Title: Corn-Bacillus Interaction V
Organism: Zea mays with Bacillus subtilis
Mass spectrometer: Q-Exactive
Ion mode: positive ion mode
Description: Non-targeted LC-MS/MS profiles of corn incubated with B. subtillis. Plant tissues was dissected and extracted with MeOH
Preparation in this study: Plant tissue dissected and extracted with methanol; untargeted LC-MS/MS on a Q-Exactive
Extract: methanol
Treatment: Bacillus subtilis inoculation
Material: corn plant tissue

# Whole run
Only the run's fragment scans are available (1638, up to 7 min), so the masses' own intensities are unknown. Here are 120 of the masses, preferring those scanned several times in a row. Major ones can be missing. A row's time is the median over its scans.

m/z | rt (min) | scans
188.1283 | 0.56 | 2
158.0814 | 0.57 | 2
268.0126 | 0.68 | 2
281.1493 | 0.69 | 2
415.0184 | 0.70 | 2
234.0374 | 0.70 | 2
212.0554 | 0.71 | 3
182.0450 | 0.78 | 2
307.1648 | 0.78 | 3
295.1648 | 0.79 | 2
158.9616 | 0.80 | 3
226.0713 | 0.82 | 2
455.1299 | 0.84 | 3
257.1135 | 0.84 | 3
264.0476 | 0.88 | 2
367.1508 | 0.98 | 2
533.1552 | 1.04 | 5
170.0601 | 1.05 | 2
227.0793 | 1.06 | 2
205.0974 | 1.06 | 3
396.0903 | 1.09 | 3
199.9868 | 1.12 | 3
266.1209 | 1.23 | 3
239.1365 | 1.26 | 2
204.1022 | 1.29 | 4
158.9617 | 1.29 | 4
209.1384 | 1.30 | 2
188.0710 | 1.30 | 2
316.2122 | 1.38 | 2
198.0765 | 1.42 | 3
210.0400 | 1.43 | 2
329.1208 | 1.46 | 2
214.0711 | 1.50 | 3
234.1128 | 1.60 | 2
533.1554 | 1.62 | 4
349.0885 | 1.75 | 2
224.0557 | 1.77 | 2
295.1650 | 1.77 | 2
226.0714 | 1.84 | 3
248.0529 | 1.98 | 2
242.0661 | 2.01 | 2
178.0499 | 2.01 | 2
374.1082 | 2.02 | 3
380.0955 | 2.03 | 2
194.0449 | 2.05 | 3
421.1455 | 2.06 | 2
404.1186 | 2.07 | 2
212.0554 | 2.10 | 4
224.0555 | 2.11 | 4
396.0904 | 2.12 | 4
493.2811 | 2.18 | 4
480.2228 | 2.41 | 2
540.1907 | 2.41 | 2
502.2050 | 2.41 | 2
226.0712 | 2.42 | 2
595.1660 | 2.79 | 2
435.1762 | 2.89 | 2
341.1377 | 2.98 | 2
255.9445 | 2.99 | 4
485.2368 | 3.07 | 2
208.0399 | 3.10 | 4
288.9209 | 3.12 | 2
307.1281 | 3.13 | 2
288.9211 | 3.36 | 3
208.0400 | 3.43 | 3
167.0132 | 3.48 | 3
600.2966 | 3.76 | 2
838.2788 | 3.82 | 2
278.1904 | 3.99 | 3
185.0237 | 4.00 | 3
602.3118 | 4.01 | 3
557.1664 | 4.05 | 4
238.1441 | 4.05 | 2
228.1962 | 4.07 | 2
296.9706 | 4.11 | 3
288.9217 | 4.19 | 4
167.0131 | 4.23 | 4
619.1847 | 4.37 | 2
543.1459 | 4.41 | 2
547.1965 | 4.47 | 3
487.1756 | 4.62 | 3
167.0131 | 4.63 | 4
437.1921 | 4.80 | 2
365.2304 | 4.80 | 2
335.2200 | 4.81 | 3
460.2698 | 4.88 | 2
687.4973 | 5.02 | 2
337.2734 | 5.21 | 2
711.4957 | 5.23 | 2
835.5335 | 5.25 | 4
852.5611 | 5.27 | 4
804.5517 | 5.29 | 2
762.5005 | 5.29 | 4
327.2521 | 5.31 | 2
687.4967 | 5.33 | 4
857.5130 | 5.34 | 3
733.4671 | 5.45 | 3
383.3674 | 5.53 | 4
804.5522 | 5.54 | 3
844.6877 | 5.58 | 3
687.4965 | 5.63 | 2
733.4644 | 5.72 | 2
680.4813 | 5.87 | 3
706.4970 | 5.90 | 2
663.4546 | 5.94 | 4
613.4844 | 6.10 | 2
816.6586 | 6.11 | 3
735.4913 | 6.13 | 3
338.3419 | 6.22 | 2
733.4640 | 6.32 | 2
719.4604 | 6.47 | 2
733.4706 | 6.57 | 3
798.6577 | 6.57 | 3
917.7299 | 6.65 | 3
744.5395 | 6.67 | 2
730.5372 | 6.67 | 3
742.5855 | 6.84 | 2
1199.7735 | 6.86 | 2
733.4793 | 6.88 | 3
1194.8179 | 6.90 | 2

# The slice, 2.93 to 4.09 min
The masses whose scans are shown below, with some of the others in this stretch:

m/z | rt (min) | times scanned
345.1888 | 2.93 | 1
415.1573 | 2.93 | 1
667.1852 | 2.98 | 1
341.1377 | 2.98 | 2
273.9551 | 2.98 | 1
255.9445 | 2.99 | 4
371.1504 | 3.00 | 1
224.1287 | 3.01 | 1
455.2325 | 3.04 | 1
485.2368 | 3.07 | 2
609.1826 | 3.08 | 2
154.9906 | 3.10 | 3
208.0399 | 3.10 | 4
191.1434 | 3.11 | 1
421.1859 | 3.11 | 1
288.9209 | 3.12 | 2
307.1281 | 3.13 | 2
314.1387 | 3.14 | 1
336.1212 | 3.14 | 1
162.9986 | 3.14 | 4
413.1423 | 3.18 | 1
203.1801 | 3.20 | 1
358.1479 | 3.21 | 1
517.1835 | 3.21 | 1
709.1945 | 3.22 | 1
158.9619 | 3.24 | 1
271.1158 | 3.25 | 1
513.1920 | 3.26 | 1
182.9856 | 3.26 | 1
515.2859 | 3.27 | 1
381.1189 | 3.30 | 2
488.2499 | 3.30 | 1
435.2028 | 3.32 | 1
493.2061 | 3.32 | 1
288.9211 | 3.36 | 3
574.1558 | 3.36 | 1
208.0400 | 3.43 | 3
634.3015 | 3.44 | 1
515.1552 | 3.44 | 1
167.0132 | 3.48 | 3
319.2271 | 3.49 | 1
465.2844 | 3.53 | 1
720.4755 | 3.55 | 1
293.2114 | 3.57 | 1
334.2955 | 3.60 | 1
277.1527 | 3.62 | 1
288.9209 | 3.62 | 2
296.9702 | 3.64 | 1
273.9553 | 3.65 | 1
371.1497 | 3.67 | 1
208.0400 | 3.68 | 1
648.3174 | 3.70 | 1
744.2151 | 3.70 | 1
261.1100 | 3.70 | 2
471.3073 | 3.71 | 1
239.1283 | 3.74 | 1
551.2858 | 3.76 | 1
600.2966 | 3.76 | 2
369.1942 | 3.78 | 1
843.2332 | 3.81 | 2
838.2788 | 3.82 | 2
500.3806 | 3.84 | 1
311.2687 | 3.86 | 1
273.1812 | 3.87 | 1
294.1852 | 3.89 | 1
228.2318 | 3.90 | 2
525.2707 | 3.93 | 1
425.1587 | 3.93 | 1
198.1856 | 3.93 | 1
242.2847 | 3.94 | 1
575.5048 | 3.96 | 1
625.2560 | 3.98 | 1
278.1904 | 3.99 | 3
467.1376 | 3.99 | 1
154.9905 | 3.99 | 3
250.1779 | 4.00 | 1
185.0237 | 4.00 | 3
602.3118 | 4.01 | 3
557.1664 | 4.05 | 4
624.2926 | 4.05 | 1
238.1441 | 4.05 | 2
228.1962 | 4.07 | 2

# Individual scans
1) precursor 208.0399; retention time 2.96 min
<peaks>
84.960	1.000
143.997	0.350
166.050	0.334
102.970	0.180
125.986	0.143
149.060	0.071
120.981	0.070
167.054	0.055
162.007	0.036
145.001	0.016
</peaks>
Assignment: Probably not a sample metabolite as such: calcium adduct ion, CaC7H10N3O2+. A better scan would help confirm this. Estimated probability 0.78.

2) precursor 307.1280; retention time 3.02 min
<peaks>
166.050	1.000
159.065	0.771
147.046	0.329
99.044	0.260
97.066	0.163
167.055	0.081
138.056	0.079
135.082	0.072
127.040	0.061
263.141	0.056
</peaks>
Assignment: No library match. No formula scored well. Small ions: 138.056 C7H8NO2+, 99.044 C5H7O2+.

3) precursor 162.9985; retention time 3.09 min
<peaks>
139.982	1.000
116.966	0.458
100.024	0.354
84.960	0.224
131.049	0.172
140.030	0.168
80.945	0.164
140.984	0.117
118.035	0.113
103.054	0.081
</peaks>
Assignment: Likely inorganic or metal-containing ion. A better scan would help confirm this. Estimated probability 0.78.

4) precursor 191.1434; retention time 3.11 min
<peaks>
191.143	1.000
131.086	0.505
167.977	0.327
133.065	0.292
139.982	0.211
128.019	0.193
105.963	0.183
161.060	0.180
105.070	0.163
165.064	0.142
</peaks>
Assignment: C13H19O+; most likely C13H18O as [M+H]+. No structure assigned.

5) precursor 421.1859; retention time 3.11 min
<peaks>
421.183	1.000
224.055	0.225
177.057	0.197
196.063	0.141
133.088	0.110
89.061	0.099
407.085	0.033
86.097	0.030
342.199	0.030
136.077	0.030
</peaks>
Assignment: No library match. No formula scored well. Small ions: 89.061 C4H9O2+, 86.097 C5H12N+. Often a marker: 89.061 (polyethylene glycol unit); isomers are possible.

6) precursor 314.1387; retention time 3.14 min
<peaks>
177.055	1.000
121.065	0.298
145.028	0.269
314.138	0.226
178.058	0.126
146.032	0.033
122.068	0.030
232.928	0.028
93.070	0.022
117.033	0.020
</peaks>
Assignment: Neutral formula C18H19NO4 ([M+H]+); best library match feruloyltyramine, SMILES COc1cc(C=CC(O)=NCCc2ccc(O)cc2)ccc1O. (Benzenoids / Phenols).
Peak assignments:
314.138 C18H20NO4+ precursor
177.055 C10H9O3+ (loss of C8H11NO)
145.028 C9H5O2+ (loss of C9H15NO2)
121.065 C8H9O+ (*CCc1ccc(O)cc1)
117.033 C8H5O+ (loss of C10H15NO3)
93.070 C7H9+

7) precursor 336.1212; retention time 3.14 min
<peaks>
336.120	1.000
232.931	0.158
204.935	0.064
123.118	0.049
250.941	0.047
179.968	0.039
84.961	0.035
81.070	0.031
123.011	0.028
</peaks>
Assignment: Elutes with scan 6, and together they fit one molecule, C18H19NO4, as [M+H]+ there and [M+Na]+ here. So this ion is probably C18H19NNaO4+.

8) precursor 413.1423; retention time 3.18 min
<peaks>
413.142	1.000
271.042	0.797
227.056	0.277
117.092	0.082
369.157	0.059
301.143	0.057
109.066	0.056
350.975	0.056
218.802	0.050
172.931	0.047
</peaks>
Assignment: C17H26NaO10+; most likely C17H26O10 as [M+Na]+. No structure assigned. Estimated probability 0.90.
Peak assignments:
413.142 C17H26NaO10+ precursor
271.042 C9H12NaO8+ (loss of C8H14O2)
227.056 C10H11O6+ (loss of C7H15NaO4)
117.092 C6H13O2+
109.066 C7H9O+

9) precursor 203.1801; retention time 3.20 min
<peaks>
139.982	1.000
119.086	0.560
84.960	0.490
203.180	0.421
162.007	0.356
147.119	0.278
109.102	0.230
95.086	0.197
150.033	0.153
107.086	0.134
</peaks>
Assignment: Ion formula C15H23+; adduct and structure open. Much of the strong signal is not assigned to this ion.

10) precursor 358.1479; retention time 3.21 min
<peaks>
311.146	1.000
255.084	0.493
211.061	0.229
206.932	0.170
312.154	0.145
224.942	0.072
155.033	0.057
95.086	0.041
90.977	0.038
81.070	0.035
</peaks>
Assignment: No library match. Formula candidates: C14H25NNaO8+, score 0.18.

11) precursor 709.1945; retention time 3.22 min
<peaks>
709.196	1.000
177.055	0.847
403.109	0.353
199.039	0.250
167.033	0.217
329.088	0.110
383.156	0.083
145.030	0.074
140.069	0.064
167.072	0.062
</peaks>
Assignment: C30H38NaO18+; most likely C30H38O18 as [M+Na]+. No structure assigned. Estimated probability 0.91. Likely class: Carboxylic acids and derivatives.
Peak assignments:
709.196 C30H38NaO18+ precursor
403.109 C13H23O14+
383.156 C15H27O11+
329.088 C14H17O9+
199.039 C12H7O3+
177.055 C10H9O3+
167.033 C8H7O4+
Possible structures for C30H38O18 [M+Na]+ (probability):
COc1cc(C=CC(=O)OC2C(O)C(CO)OC2(COC(C)=O)OC2OC(COC(C)=O)C(O)C(OC(C)=O)C2OC(C)=O)ccc1O (0.19)
COc1cc(C=CC(=O)OCC2OC(COC(C)=O)(OC3OC(COC(C)=O)C(OC(C)=O)C(O)C3OC(C)=O)C(O)C2O)ccc1O (0.17)
not listed (0.64)

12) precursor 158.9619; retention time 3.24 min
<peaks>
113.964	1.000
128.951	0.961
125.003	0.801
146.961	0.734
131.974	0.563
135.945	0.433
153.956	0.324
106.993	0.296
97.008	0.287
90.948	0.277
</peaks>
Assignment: Likely salt cluster ion. Estimated probability 0.80.

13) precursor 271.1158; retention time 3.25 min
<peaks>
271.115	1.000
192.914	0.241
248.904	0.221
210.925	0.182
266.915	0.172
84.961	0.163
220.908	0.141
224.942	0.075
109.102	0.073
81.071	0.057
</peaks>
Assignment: Likely inorganic or metal-containing ion. A better scan would help confirm this. Estimated probability 0.78.

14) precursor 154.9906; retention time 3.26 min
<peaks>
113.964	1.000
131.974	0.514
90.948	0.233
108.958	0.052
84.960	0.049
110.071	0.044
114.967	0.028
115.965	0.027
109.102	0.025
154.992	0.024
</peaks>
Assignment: Likely inorganic or metal-containing ion. Estimated probability 0.80.

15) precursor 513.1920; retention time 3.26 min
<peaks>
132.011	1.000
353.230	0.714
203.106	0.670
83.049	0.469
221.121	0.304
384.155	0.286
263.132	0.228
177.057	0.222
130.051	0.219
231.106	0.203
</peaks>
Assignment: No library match. No formula scored well. Small ions: 83.049 C5H7O+.

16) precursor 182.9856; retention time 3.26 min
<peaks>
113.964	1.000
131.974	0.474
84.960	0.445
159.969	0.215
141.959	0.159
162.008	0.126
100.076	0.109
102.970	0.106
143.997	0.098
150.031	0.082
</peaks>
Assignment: Likely inorganic or metal-containing ion. Estimated probability 0.80.

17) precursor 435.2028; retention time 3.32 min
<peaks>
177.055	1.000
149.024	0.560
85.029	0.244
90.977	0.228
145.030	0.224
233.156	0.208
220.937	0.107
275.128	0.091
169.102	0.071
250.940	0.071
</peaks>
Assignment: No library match. No formula scored well. Small ions: 169.102 C13H13+, 85.029 C4H5O2+.

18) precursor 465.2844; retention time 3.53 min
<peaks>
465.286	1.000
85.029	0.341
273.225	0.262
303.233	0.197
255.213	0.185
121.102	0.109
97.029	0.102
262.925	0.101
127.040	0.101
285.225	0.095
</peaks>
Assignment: Ion formula probably C26H41O7+. Estimated probability 0.58.
Peak assignments:
465.286 C26H41O7+ precursor
303.233 C20H31O2+ (loss of C6H10O5)
127.040 C6H7O3+
97.029 C5H5O2+
85.029 C4H5O2+

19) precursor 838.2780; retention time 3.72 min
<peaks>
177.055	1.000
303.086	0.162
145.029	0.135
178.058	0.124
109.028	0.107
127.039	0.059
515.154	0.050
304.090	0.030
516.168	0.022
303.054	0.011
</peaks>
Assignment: Smiglaside C (Not validated), COc1cc(C=CC(=O)OCC2OC(CO)(OC3OC(COC(C)=O)C(OC(C)=O)C(O)C3OC(C)=O)C(OC(=O)C=Cc3ccc(O)c(OC)c3)C2O)ccc1O or a close isomer (C38H44O20, [M+NH4]+). Estimated probability 0.99. Likely class: Carboxylic acids and derivatives.
Peak assignments:
515.154 C26H27O11+
303.086 C16H15O6+
177.055 C10H9O3+
145.029 C9H5O2+
127.039 C6H7O3+
109.028 C6H5O2+
Possible structures for C38H44O20 [M+NH4]+ (probability):
Smiglaside C (Not validated), COc1cc(C=CC(=O)OCC2OC(CO)(OC3OC(COC(C)=O)C(OC(C)=O)C(O)C3OC(C)=O)C(OC(=O)C=Cc3ccc(O)c(OC)c3)C2O)ccc1O (0.35)
COc1cc(C=CC(=O)OCC2OC(COC(C)=O)(OC3OC(COC(C)=O)C(O)C(O)C3O)C(OC(=O)C=Cc3ccc(O)c(OC)c3)C2OC(C)=O)ccc1O (0.03)
not listed (0.62)

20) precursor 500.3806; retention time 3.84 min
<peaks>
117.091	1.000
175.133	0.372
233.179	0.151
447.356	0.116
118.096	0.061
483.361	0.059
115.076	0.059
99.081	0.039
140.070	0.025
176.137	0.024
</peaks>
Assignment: [M+NH4]+ of C24H50O9, probably PPG (8), CC(O)COC(C)COC(C)COC(C)COC(C)COC(C)COC(C)COC(C)CO. Estimated probability 0.75. Likely class: Organooxygen compounds.
Peak assignments:
175.133 C9H19O3+
117.091 C6H13O2+
115.076 C6H11O2+
Possible structures for C24H50O9 [M+NH4]+ (probability):
PPG (8), CC(O)COC(C)COC(C)COC(C)COC(C)COC(C)COC(C)COC(C)CO (0.75)
OCCCOCCCOCCCOCCCOCCCOCCCOCCCOCCCO (0.05)
CC(O)COC(C)COC(C)COC(C)COCC(C)OCC(C)OCC(C)OCC(C)O (0.04)
not listed (0.16)

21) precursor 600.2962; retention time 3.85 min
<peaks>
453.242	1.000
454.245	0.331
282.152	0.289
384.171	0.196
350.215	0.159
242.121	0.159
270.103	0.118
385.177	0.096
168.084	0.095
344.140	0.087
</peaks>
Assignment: Ion formula probably C28H46N3O9S+. A better scan would help confirm this. Estimated probability 0.69.
Peak assignments:
453.242 C23H37N2O5S+ (loss of C5H9NO4)
384.171 C18H28N2O5S+•
350.215 C20H32NO2S+
282.152 C15H24NO2S+
270.103 C18H12N3+
242.121 C12H20NO2S+
168.084 C9H14NS+

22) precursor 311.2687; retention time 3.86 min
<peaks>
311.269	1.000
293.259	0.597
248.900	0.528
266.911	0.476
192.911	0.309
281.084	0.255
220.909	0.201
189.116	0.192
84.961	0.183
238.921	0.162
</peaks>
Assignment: Ion formula C18H35N2O2+; adduct and structure open. A better scan would help confirm this. Much of the strong signal is not assigned to this ion.

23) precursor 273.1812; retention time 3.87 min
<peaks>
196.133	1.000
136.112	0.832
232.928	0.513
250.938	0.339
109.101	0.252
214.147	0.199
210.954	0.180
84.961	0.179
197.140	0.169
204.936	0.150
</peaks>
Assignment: C13H25N2O4+; most likely C13H21NO4 as [M+NH4]+. No structure assigned. Estimated probability 0.80.
Peak assignments:
196.133 C11H18NO2+ (loss of C2H7NO2)
136.112 C9H14N+ (loss of C4H11NO4)
109.101 C8H13+ (loss of C5H12N2O4)

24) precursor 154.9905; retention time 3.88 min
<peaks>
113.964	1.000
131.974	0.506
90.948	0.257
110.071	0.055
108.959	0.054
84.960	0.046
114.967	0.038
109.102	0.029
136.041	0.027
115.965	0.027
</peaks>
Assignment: Likely inorganic or metal-containing ion. Estimated probability 0.80.

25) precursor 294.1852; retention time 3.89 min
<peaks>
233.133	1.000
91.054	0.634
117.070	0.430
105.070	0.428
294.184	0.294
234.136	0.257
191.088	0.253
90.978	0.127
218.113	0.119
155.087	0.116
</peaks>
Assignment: Ion formula probably C20H24NO+. A better scan would help confirm this. Estimated probability 0.70.
Peak assignments:
294.184 C20H24NO+ precursor
233.133 C18H17+ (loss of C2H7NO)
117.070 C9H9+ (loss of C11H15NO)
105.070 C8H9+ (loss of C12H15NO)
91.054 C7H7+

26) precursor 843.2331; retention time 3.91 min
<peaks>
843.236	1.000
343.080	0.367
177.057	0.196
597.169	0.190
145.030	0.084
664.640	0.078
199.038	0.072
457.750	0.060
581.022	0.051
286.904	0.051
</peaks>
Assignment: Elutes with scan 19, and the two masses fit one molecule, C38H44O20, as [M+NH4]+ there and [M+Na]+ here. The ion is then C38H44NaO20+.

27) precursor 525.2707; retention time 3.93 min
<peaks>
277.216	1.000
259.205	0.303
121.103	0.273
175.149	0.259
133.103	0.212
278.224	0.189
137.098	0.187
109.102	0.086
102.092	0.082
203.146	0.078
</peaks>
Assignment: C27H41O10+; most likely C27H40O10 as [M+H]+. No structure assigned. A better scan would help confirm this. Estimated probability 0.74.
Peak assignments:
278.224 C18H30O2+•
277.216 C18H29O2+
259.205 C18H27O+
175.149 C13H19+
109.102 C8H13+

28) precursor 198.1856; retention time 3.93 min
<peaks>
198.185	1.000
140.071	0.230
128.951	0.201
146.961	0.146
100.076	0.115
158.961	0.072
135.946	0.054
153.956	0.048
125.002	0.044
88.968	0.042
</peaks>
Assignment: Ion formula probably C12H24NO+. The call may need more than this one scan.

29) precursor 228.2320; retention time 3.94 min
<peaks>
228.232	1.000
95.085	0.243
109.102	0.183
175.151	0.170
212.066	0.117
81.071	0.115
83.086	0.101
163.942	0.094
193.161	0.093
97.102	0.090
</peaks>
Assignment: Ion formula C14H30NO+; adduct and structure open. A better scan would help confirm this.

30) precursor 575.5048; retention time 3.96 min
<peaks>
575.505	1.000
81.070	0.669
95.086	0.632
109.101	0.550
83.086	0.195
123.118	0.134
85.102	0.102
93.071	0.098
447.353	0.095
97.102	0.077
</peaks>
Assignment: C37H67O4+; most likely C37H68O5 as [M+H-H2O]+. No structure assigned. Estimated probability 0.89. Likely class: Glycerolipids. A better scan would help confirm this.
Peak assignments:
575.505 C37H67O4+ precursor
109.101 C8H13+
97.102 C7H13+
95.086 C7H11+
93.071 C7H9+
85.102 C6H13+
83.086 C6H11+
81.070 C6H9+

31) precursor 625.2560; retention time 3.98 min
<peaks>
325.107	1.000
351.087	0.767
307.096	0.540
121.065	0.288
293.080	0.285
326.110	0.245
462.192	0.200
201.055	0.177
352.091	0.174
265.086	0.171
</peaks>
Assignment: [M+H]+ of C36H36N2O8; best candidate, uncertain: Grossamide or its isomer, COc1cc(C2Oc3c(OC)cc(C=CC(=O)NCCc4ccc(O)cc4)cc3C2C(=O)NCCc2ccc(O)cc2)ccc1O. Estimated probability 0.52.
Peak assignments:
462.192 C27H28NO6+ (loss of C9H9NO2)
351.087 C20H15O6+
325.107 C19H17O5+
307.096 C19H15O4+
293.080 C18H13O4+
265.086 C17H13O3+
201.055 C12H9O3+
121.065 C8H9O+
Possible structures for C36H36N2O8 [M+H]+ (probability):
Grossamide or its isomer, COc1cc(C2Oc3c(OC)cc(C=CC(=O)NCCc4ccc(O)cc4)cc3C2C(=O)NCCc2ccc(O)cc2)ccc1O (0.52)
COc1cc(C=C(C(=O)NCCc2ccc(O)cc2)C(=Cc2ccc(O)c(OC)c2)C(=O)NCCc2ccc(O)cc2)ccc1O (0.03)
not listed (0.45)

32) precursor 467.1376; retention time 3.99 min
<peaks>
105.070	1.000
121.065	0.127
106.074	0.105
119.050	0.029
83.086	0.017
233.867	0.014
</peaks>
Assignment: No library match. No formula scored well. Small ions: 121.065 C8H9O+, 105.070 C8H9+.

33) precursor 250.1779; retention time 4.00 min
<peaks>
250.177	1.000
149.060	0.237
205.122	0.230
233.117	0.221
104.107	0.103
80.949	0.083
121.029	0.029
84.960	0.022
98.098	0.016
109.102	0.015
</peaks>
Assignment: Ion formula C13H25NNaO2+; adduct and structure open. This ion alone may not settle the call.

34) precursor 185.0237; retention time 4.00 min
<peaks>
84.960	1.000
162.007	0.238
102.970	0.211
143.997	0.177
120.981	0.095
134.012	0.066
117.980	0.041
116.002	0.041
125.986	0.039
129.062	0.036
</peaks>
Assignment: Probably not a sample metabolite as such: calcium adduct ion, CaC5H9N2O3+. Estimated probability 0.93.

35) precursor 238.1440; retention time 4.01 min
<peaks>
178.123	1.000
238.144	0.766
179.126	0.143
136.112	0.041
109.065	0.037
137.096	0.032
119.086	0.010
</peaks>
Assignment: C13H20NO3+; most likely C13H19NO3 as [M+H]+. No structure assigned. Estimated probability 0.77.
Peak assignments:
238.144 C13H20NO3+ precursor
178.123 C11H16NO+ (loss of C2H4O2)
136.112 C9H14N+ (loss of C4H6O3)

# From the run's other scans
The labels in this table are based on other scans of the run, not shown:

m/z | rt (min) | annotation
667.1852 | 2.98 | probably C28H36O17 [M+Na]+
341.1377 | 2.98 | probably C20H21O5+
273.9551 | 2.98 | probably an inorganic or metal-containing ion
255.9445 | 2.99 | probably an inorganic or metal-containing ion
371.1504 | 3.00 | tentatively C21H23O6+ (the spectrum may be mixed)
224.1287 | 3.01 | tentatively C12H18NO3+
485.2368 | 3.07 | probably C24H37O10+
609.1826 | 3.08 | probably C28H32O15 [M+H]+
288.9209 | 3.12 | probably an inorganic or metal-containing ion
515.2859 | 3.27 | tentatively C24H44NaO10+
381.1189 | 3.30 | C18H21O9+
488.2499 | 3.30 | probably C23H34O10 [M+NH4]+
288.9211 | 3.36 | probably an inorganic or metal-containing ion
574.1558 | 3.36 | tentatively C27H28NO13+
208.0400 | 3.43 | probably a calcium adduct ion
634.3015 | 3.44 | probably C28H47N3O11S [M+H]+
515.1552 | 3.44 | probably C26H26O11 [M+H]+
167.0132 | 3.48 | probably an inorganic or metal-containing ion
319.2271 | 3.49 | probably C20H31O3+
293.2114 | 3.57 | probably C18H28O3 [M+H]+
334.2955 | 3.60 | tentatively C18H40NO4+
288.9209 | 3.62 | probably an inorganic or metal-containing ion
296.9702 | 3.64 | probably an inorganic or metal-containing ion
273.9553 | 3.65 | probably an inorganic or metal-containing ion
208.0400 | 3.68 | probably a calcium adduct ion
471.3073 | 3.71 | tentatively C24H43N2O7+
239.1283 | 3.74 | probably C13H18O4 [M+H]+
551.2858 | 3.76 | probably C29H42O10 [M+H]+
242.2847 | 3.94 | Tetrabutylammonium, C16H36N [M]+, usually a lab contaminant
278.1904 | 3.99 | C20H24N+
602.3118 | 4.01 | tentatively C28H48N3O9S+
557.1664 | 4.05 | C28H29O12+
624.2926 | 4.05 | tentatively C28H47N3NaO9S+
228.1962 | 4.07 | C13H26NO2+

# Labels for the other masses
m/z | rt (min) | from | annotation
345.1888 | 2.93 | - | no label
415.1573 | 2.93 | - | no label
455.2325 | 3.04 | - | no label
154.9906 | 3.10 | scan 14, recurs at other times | probably an inorganic or metal-containing ion (perhaps background, or a peak's tail)
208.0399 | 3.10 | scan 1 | probably a calcium adduct ion
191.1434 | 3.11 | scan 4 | probably C13H18O [M+H]+
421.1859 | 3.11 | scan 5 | no label
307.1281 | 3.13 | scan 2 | no label
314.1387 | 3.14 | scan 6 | putatively feruloyltyramine, C18H19NO4 [M+H]+
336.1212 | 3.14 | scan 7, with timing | probably [M+Na]+ of the molecule that gives 314.1387 (putatively feruloyltyramine)
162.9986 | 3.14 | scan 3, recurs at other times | probably an inorganic or metal-containing ion (perhaps background, or a peak's tail)
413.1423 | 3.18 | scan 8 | probably C17H26O10 [M+Na]+
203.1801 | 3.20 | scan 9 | probably C15H23+ (the spectrum may be mixed)
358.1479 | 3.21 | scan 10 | no label
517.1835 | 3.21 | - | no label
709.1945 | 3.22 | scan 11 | probably C30H38O18 [M+Na]+
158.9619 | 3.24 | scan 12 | probably a salt cluster ion
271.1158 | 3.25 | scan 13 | probably an inorganic or metal-containing ion
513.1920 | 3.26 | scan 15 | no label
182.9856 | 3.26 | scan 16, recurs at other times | probably an inorganic or metal-containing ion (perhaps background, or a peak's tail)
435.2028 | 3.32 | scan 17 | no label
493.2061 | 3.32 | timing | probably [M+Na]+ of the molecule that gives 488.2499 (C23H34O10)
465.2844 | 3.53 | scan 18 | tentatively C26H41O7+
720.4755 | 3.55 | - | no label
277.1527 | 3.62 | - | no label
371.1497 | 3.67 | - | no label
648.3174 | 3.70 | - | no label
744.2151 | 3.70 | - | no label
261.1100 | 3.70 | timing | probably [M+Na]+ of the molecule that gives 239.1283 (C13H18O4)
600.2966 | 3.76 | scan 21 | tentatively C28H46N3O9S+
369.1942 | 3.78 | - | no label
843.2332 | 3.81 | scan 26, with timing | probably [M+Na]+ of the molecule that gives 838.2788 (Smiglaside C (Not validated) or an isomer)
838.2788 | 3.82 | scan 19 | Smiglaside C (Not validated) or an isomer, C38H44O20 [M+NH4]+
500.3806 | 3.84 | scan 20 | likely PPG (8), C24H50O9 [M+NH4]+, usually a lab contaminant
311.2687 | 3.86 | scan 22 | probably C18H35N2O2+ (the spectrum may be mixed)
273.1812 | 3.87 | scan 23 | probably C13H21NO4 [M+NH4]+
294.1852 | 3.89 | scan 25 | tentatively C20H24NO+
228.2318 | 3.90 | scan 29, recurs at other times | probably C14H30NO+ (perhaps background, or a peak's tail)
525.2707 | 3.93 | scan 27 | probably C27H40O10 [M+H]+
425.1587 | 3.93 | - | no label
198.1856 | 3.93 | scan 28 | tentatively C12H24NO+
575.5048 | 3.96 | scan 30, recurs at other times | probably C37H68O5 [M+H-H2O]+ (perhaps background, or a peak's tail)
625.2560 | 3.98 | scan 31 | tentatively Grossamide or its isomer, C36H36N2O8 [M+H]+
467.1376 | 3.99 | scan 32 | no label
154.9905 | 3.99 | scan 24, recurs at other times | probably an inorganic or metal-containing ion (perhaps background, or a peak's tail)
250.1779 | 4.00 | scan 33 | probably C13H25NNaO2+
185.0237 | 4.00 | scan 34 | probably a calcium adduct ion
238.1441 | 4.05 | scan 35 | probably C13H19NO3 [M+H]+

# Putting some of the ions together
- At 3.14 min, 2 masses probably come from one molecule, putatively feruloyltyramine (C18H19NO4): 314.1387 [M+H]+ and 336.1212 [M+Na]+.
- At 3.30 min, 2 masses probably come from one molecule, C23H34O10: 488.2499 [M+NH4]+ and 493.2061 [M+Na]+.
- At 3.74 min, 2 masses probably come from one molecule, C13H18O4: 239.1283 [M+H]+ and 261.1100 [M+Na]+.
- At 3.82 min, 2 masses probably come from one molecule, Smiglaside C (Not validated) or an isomer (C38H44O20): 838.2788 [M+NH4]+ and 843.2332 [M+Na]+.